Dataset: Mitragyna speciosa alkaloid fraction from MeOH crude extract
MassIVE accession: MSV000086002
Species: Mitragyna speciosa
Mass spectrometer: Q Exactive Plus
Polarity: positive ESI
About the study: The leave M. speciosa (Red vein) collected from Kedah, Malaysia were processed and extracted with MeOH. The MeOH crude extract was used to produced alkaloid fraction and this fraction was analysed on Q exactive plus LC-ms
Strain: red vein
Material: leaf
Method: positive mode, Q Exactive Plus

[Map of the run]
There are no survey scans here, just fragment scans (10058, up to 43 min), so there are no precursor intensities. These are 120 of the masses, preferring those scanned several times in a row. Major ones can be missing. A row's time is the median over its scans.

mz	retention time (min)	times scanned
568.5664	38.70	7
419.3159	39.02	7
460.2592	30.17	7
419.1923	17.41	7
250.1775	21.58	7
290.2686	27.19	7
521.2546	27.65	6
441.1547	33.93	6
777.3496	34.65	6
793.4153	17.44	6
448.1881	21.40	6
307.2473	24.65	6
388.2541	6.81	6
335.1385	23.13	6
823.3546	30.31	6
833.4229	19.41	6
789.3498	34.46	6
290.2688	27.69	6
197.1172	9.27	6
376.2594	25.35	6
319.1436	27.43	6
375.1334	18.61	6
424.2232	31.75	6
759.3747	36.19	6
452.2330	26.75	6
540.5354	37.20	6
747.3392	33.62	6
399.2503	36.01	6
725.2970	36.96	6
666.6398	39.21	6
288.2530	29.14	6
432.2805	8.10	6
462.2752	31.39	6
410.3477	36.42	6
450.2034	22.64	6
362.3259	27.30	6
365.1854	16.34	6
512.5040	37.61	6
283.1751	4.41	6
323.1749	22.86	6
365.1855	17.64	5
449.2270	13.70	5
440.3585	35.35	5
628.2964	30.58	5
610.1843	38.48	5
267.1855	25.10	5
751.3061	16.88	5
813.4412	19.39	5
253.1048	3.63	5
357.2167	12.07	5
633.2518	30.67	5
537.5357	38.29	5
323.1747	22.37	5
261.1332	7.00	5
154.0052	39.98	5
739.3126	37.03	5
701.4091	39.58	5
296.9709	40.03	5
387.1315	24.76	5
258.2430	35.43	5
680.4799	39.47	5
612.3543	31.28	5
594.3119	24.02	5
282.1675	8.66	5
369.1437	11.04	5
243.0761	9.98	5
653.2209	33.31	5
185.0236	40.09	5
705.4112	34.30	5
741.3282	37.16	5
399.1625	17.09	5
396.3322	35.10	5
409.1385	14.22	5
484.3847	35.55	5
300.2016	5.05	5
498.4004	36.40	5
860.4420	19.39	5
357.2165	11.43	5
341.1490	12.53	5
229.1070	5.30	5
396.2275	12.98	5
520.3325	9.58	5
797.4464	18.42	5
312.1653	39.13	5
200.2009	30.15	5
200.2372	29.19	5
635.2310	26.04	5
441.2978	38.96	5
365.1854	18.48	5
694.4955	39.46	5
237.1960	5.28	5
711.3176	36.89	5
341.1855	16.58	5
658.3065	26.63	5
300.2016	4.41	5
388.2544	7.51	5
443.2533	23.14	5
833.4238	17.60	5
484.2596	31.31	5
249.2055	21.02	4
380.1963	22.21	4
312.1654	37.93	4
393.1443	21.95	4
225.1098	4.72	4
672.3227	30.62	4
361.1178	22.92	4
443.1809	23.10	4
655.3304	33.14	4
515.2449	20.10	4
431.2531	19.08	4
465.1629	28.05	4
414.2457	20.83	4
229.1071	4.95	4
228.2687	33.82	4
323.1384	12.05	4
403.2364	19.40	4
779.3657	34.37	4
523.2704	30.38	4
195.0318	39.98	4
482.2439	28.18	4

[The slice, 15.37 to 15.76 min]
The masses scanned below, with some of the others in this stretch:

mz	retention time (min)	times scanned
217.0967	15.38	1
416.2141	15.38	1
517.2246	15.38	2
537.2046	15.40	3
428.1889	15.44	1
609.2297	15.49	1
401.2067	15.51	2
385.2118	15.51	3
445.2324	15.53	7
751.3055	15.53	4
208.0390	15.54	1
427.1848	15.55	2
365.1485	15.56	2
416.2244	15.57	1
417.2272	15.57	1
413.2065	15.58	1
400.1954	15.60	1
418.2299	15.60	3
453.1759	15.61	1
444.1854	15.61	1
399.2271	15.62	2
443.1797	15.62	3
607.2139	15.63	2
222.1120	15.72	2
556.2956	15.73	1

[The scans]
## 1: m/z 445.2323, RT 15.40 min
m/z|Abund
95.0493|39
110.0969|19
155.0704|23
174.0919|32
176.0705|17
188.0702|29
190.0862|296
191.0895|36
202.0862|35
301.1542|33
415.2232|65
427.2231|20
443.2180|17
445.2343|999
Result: Likely formula C24H32N2O6 ([M+H]+, ion C24H33N2O6+).
Peaks:
445.2343 = C24H33N2O6+ precursor
427.2231 = C24H31N2O5+ (H2O lost)
415.2232 = C23H31N2O5+ (CH2O lost)
301.1542 = C17H21N2O3+ (C7H12O3 lost)
202.0862 = C12H12NO2+
190.0862 = C11H12NO2+
188.0702 = C11H10NO2+
176.0705 = C10H10NO2+
174.0919 = C11H12NO+
155.0704 = C8H11O3+
110.0969 = C7H12N+
95.0493 = C6H7O+

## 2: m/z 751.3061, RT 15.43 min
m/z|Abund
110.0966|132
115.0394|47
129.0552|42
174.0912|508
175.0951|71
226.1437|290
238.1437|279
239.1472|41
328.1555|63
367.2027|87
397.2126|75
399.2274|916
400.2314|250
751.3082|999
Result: By mass alone: 115.0394 C5H7O3+, 110.0966 C7H12N+. No confident formula. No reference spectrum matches.

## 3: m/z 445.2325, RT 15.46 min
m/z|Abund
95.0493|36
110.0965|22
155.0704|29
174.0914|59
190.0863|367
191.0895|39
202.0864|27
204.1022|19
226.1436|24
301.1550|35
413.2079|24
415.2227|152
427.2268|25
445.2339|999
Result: Likely formula C24H32N2O6 ([M+H]+, ion C24H33N2O6+).
Peaks:
445.2339 = C24H33N2O6+ precursor
415.2227 = C23H31N2O5+ (CH2O lost)
413.2079 = C23H29N2O5+ (CH4O lost)
301.1550 = C17H21N2O3+ (C7H12O3 lost)
226.1436 = C12H20NO3+
204.1022 = C12H14NO2+
202.0864 = C12H12NO2+
190.0863 = C11H12NO2+
174.0914 = C11H12NO+
155.0704 = C8H11O3+
110.0965 = C7H12N+
95.0493 = C6H7O+

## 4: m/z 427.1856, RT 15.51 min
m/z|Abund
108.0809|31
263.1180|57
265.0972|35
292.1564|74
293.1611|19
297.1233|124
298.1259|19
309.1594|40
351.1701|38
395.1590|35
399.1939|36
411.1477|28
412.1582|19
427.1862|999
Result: Likely formula C23H26N2O6 ([M+H]+, ion C23H27N2O6+).
Peaks:
427.1862 = C23H27N2O6+ precursor
399.1939 = C22H27N2O5+ (CO lost)
395.1590 = C22H23N2O5+ (CH4O lost)
351.1701 = C21H23N2O3+ (C2H4O3 lost)
309.1594 = C19H21N2O2+ (C4H6O4 lost)
297.1233 = C17H17N2O3+ (C6H10O3 lost)
292.1564 = C19H20N2O+•
265.0972 = C16H13N2O2+ (C7H14O4 lost)
263.1180 = C17H15N2O+ (C6H12O5 lost)
108.0809 = C7H10N+

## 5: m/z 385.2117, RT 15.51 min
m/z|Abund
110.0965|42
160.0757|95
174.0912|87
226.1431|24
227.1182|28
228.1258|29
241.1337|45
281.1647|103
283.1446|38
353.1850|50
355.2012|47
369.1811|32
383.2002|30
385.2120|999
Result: Composition C22H29N2O4+; not identified further.
Peaks:
385.2120 = C22H29N2O4+ precursor
369.1811 = C21H25N2O4+ (CH4 lost)
355.2012 = C21H27N2O3+ (CH2O lost)
353.1850 = C21H25N2O3+ (CH4O lost)
283.1446 = C17H19N2O2+ (C5H10O2 lost)
281.1647 = C18H21N2O+ (C4H8O3 lost)
241.1337 = C15H17N2O+ (C7H12O3 lost)
228.1258 = C14H16N2O+•
227.1182 = C14H15N2O+ (C8H14O3 lost)
226.1431 = C12H20NO3+ (C10H9NO lost)
174.0912 = C11H12NO+
160.0757 = C10H10NO+
110.0965 = C7H12N+

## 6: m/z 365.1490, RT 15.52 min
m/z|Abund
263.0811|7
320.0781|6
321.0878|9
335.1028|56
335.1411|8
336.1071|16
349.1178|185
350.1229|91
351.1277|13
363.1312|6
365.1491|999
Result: Ion formula probably C21H21N2O4+.
Peaks:
365.1491 = C21H21N2O4+ precursor
349.1178 = C20H17N2O4+ (CH4 lost)
335.1411 = C20H19N2O3+ (CH2O lost)
335.1028 = C19H15N2O4+ (C2H6 lost)
321.0878 = C18H13N2O4+ (C3H8 lost)

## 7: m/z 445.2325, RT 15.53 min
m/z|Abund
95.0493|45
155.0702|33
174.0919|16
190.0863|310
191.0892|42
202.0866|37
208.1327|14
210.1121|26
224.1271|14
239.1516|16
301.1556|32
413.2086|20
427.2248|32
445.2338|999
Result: Likely formula C24H32N2O6 ([M+H]+, ion C24H33N2O6+).
Peaks:
445.2338 = C24H33N2O6+ precursor
427.2248 = C24H31N2O5+ (H2O lost)
413.2086 = C23H29N2O5+ (CH4O lost)
301.1556 = C17H21N2O3+ (C7H12O3 lost)
224.1271 = C12H18NO3+
210.1121 = C11H16NO3+
208.1327 = C12H18NO2+
202.0866 = C12H12NO2+
190.0863 = C11H12NO2+
174.0919 = C11H12NO+
155.0702 = C8H11O3+
95.0493 = C6H7O+

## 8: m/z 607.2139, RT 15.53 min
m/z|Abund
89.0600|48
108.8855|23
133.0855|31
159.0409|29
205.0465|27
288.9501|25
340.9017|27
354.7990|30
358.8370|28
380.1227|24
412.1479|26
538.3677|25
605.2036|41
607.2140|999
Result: Ion formula probably C31H36NaO11+. This scan alone may not settle the call.

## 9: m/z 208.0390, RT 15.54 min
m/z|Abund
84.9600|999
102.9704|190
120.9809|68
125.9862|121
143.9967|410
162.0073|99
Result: Likely calcium adduct ion: CaC7H10N3O2+.

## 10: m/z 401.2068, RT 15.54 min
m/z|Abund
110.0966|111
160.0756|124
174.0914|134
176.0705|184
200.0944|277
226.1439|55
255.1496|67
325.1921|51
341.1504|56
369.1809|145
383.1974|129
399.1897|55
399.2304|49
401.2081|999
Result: Likely formula C22H28N2O5 ([M+H]+, ion C22H29N2O5+).
Peaks:
401.2081 = C22H29N2O5+ precursor
383.1974 = C22H27N2O4+ (H2O lost)
369.1809 = C21H25N2O4+ (CH4O lost)
341.1504 = C19H21N2O4+ (C3H8O lost)
325.1921 = C20H25N2O2+ (C2H4O3 lost)
255.1496 = C16H19N2O+ (C6H10O4 lost)
226.1439 = C12H20NO3+ (C10H9NO2 lost)
200.0944 = C12H12N2O+•
176.0705 = C10H10NO2+
174.0914 = C11H12NO+
160.0756 = C10H10NO+
110.0966 = C7H12N+

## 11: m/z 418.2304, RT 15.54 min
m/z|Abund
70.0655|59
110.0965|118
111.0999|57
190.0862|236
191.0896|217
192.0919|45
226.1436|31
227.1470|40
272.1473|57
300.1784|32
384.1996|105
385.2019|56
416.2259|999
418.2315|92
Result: By mass alone: 110.0965 C7H12N+, 70.0655 C4H8N+. No confident formula. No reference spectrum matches.

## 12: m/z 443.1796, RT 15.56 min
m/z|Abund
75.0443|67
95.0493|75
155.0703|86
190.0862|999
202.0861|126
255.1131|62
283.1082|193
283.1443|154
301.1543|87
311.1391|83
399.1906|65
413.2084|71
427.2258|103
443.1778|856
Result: Likely calcium adduct ion: CaC17H31N4O7+.

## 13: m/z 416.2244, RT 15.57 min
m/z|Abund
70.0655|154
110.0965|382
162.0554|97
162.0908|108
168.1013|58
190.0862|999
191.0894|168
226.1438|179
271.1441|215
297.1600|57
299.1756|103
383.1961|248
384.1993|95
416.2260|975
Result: Likely formula C23H30N2O5 ([M+H]+, ion C23H31N2O5+). What was isolated is the M+1 isotope of that ion.

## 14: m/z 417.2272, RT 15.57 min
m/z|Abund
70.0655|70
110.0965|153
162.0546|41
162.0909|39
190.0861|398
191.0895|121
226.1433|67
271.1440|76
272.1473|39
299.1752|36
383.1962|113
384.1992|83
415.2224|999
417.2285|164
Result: By mass alone: 110.0965 C7H12N+, 70.0655 C4H8N+. No confident formula. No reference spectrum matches.

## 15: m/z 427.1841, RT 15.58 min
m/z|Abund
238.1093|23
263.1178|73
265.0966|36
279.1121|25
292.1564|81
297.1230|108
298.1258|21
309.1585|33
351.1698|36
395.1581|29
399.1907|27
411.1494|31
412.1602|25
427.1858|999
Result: Likely formula C23H26N2O6 ([M+H]+, ion C23H27N2O6+).
Peaks:
427.1858 = C23H27N2O6+ precursor
399.1907 = C22H27N2O5+ (CO lost)
395.1581 = C22H23N2O5+ (CH4O lost)
351.1698 = C21H23N2O3+ (C2H4O3 lost)
309.1585 = C19H21N2O2+ (C4H6O4 lost)
297.1230 = C17H17N2O3+ (C6H10O3 lost)
292.1564 = C19H20N2O+•
279.1121 = C17H15N2O2+ (C6H12O4 lost)
265.0966 = C16H13N2O2+ (C7H14O4 lost)
263.1178 = C17H15N2O+ (C6H12O5 lost)
238.1093 = C15H14N2O+•

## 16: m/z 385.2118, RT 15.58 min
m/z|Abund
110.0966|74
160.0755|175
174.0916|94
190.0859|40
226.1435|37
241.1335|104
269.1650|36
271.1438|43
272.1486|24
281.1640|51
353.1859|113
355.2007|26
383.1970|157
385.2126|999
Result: Composition C22H29N2O4+; not identified further.
Peaks:
385.2126 = C22H29N2O4+ precursor
355.2007 = C21H27N2O3+ (CH2O lost)
353.1859 = C21H25N2O3+ (CH4O lost)
281.1640 = C18H21N2O+ (C4H8O3 lost)
271.1438 = C16H19N2O2+ (C6H10O2 lost)
269.1650 = C17H21N2O+ (C5H8O3 lost)
241.1335 = C15H17N2O+ (C7H12O3 lost)
226.1435 = C12H20NO3+ (C10H9NO lost)
190.0859 = C11H12NO2+ (C11H17NO2 lost)
174.0916 = C11H12NO+
160.0755 = C10H10NO+
110.0966 = C7H12N+

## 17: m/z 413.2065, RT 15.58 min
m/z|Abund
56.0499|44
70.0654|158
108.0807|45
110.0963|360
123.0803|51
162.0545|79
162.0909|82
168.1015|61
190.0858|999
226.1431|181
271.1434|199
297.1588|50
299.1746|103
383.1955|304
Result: Likely formula C23H28N2O5 ([M+H]+, ion C23H29N2O5+).
Peaks:
383.1955 = C22H27N2O4+ (CH2O lost)
299.1746 = C18H23N2O2+ (C5H6O3 lost)
297.1588 = C18H21N2O2+ (C5H8O3 lost)
271.1434 = C16H19N2O2+ (C7H10O3 lost)
226.1431 = C12H20NO3+ (C11H9NO2 lost)
190.0858 = C11H12NO2+
168.1015 = C9H14NO2+
162.0909 = C10H12NO+
162.0545 = C9H8NO2+
123.0803 = C8H11O+
110.0963 = C7H12N+
108.0807 = C7H10N+
70.0654 = C4H8N+
56.0499 = C3H6N+

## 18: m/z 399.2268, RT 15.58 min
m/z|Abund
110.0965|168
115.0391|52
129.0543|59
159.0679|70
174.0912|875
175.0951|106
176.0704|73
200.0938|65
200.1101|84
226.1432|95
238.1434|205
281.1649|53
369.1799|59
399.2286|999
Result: [M+H]+ of C23H30N2O4. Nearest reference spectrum Mitragynine, CCC1CN2CCc3c([nH]c4cccc(OC)c34)C2CC1C(=COC)C(=O)OC; the fit is partial, so an isomer is as likely.
Peaks:
399.2286 = C23H31N2O4+ precursor
238.1434 = C13H20NO3+ (C10H11NO lost)
226.1432 = C12H20NO3+ (C11H11NO lost)
174.0912 = C11H12NO+
129.0543 = C6H9O3+
110.0965 = C7H12N+

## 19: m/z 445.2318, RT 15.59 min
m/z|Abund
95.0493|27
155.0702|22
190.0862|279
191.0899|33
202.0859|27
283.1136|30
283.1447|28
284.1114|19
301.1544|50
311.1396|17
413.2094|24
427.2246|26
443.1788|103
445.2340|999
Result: Likely formula C24H32N2O6 ([M+H]+, ion C24H33N2O6+).
Peaks:
445.2340 = C24H33N2O6+ precursor
427.2246 = C24H31N2O5+ (H2O lost)
413.2094 = C23H29N2O5+ (CH4O lost)
311.1396 = C18H19N2O3+ (C6H14O3 lost)
301.1544 = C17H21N2O3+ (C7H12O3 lost)
284.1114 = C13H18NO6+ (C11H15N lost)
283.1447 = C17H19N2O2+ (C7H14O4 lost)
283.1136 = C21H15O+
202.0859 = C12H12NO2+
190.0862 = C11H12NO2+
155.0702 = C8H11O3+
95.0493 = C6H7O+

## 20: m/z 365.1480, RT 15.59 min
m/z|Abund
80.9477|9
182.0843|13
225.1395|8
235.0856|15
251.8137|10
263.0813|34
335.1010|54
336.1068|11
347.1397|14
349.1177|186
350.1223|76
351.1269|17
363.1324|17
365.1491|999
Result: Ion formula probably C21H21N2O4+.
Peaks:
365.1491 = C21H21N2O4+ precursor
349.1177 = C20H17N2O4+ (CH4 lost)
347.1397 = C21H19N2O3+ (H2O lost)
335.1010 = C19H15N2O4+ (C2H6 lost)
263.0813 = C16H11N2O2+ (C5H10O2 lost)
235.0856 = C15H11N2O+ (C6H10O3 lost)
225.1395 = C15H17N2+ (C6H4O4 lost)

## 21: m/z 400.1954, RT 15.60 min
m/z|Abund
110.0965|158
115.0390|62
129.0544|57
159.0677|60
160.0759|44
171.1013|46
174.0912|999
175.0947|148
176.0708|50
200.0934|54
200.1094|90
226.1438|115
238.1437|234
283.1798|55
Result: Precursor loses C6H10O5 to 238.1437. By mass alone: 115.0390 C5H7O3+, 110.0965 C7H12N+. No confident formula. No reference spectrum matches.

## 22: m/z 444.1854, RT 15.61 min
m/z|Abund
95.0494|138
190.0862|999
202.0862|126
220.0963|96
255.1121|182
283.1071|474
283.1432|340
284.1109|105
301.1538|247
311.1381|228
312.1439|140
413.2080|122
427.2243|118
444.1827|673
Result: Precursor loses C5H8O4 to 312.1439. By mass alone: 95.0494 C6H7O+. No confident formula. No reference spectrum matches.

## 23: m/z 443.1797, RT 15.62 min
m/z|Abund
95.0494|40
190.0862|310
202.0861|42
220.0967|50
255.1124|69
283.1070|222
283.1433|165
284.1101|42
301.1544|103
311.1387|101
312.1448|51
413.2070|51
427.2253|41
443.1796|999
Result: Likely calcium adduct ion: CaC17H31N4O7+.

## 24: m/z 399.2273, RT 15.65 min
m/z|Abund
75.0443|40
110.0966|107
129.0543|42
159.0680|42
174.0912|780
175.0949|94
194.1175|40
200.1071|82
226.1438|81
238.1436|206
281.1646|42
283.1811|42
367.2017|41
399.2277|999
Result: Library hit: Mitragynine; C23H30N2O4; [M+H]+; CCC1CN2CCc3c([nH]c4cccc(OC)c34)C2CC1C(=COC)C(=O)OC. No standard was run, so an isomer is possible.
Peaks:
399.2277 = C23H31N2O4+ precursor
367.2017 = C22H27N2O3+ (CH4O lost)
238.1436 = C13H20NO3+ (C10H11NO lost)
226.1438 = C12H20NO3+ (C11H11NO lost)
200.1071 = C13H14NO+ (C10H17NO3 lost)
194.1175 = C11H16NO2+
174.0912 = C11H12NO+
129.0543 = C6H9O3+
110.0966 = C7H12N+

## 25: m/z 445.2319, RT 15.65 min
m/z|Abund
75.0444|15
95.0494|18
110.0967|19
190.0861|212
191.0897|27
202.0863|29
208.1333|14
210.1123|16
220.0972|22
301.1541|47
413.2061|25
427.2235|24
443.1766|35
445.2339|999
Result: Likely formula C24H32N2O6 ([M+H]+, ion C24H33N2O6+).
Peaks:
445.2339 = C24H33N2O6+ precursor
427.2235 = C24H31N2O5+ (H2O lost)
413.2061 = C23H29N2O5+ (CH4O lost)
301.1541 = C17H21N2O3+ (C7H12O3 lost)
220.0972 = C12H14NO3+
210.1123 = C11H16NO3+
208.1333 = C12H18NO2+
202.0863 = C12H12NO2+
190.0861 = C11H12NO2+
110.0967 = C7H12N+
95.0494 = C6H7O+
75.0444 = C3H7O2+

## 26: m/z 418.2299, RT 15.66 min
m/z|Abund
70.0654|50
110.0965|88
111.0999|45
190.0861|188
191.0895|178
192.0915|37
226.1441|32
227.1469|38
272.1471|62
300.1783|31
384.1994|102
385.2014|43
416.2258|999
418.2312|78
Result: By mass alone: 110.0965 C7H12N+, 70.0654 C4H8N+. No confident formula. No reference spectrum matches.

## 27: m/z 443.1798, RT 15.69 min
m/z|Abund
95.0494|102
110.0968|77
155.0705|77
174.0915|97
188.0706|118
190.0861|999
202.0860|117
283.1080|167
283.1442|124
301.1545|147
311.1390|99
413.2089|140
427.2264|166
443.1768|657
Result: Likely calcium adduct ion: CaC17H31N4O7+.

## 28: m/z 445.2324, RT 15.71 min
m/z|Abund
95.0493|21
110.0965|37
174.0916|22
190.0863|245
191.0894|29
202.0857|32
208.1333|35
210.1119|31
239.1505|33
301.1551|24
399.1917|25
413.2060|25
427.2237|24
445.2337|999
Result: Likely formula C24H32N2O6 ([M+H]+, ion C24H33N2O6+).
Peaks:
445.2337 = C24H33N2O6+ precursor
427.2237 = C24H31N2O5+ (H2O lost)
413.2060 = C23H29N2O5+ (CH4O lost)
399.1917 = C22H27N2O5+ (C2H6O lost)
301.1551 = C17H21N2O3+ (C7H12O3 lost)
239.1505 = C10H23O6+
210.1119 = C11H16NO3+
208.1333 = C12H18NO2+
202.0857 = C12H12NO2+
190.0863 = C11H12NO2+
174.0916 = C11H12NO+
110.0965 = C7H12N+
95.0493 = C6H7O+

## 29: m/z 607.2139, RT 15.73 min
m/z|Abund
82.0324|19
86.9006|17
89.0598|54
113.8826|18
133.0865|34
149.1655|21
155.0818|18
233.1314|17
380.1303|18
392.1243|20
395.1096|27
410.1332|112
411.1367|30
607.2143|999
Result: By mass alone: 133.0865 C6H13O3+, 89.0598 C4H9O2+. Possible markers: 133.0865 (polyethylene glycol unit), 89.0598 (polyethylene glycol unit). Formula candidates: C28H35N2O13+ 0.20. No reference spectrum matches.

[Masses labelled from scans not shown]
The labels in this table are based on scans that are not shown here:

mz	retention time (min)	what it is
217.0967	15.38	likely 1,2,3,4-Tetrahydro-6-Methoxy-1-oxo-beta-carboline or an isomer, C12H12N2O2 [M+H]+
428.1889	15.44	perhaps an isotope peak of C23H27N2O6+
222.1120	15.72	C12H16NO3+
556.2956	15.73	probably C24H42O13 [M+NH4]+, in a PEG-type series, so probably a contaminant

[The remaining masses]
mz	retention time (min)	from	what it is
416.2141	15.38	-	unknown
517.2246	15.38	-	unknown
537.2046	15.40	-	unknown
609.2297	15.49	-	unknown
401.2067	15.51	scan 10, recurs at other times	probably C22H28N2O5 [M+H]+ (perhaps background, or a peak's tail)
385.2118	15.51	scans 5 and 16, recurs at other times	C22H29N2O4+ (perhaps background, or a peak's tail)
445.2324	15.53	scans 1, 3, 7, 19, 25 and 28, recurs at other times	probably C24H32N2O6 [M+H]+ (perhaps background, or a peak's tail)
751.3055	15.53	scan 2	unknown
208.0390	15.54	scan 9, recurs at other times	probably a calcium adduct ion (perhaps background, or a peak's tail)
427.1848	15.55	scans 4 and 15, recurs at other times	probably C23H26N2O6 [M+H]+ (perhaps background, or a peak's tail)
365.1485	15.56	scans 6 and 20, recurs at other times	tentatively C21H21N2O4+ (perhaps background, or a peak's tail)
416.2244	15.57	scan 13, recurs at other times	perhaps an isotope peak of C23H31N2O5+ (perhaps background, or a peak's tail)
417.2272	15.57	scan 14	unknown
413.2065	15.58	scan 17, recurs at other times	probably C23H28N2O5 [M+H]+ (perhaps background, or a peak's tail)
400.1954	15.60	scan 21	unknown
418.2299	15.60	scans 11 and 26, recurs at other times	unknown (perhaps background, or a peak's tail)
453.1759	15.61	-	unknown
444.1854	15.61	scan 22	unknown
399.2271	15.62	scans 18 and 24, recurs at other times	putatively Mitragynine, C23H30N2O4 [M+H]+ (perhaps background, or a peak's tail)
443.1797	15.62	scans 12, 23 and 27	probably a calcium adduct ion
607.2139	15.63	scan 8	tentatively C31H36NaO11+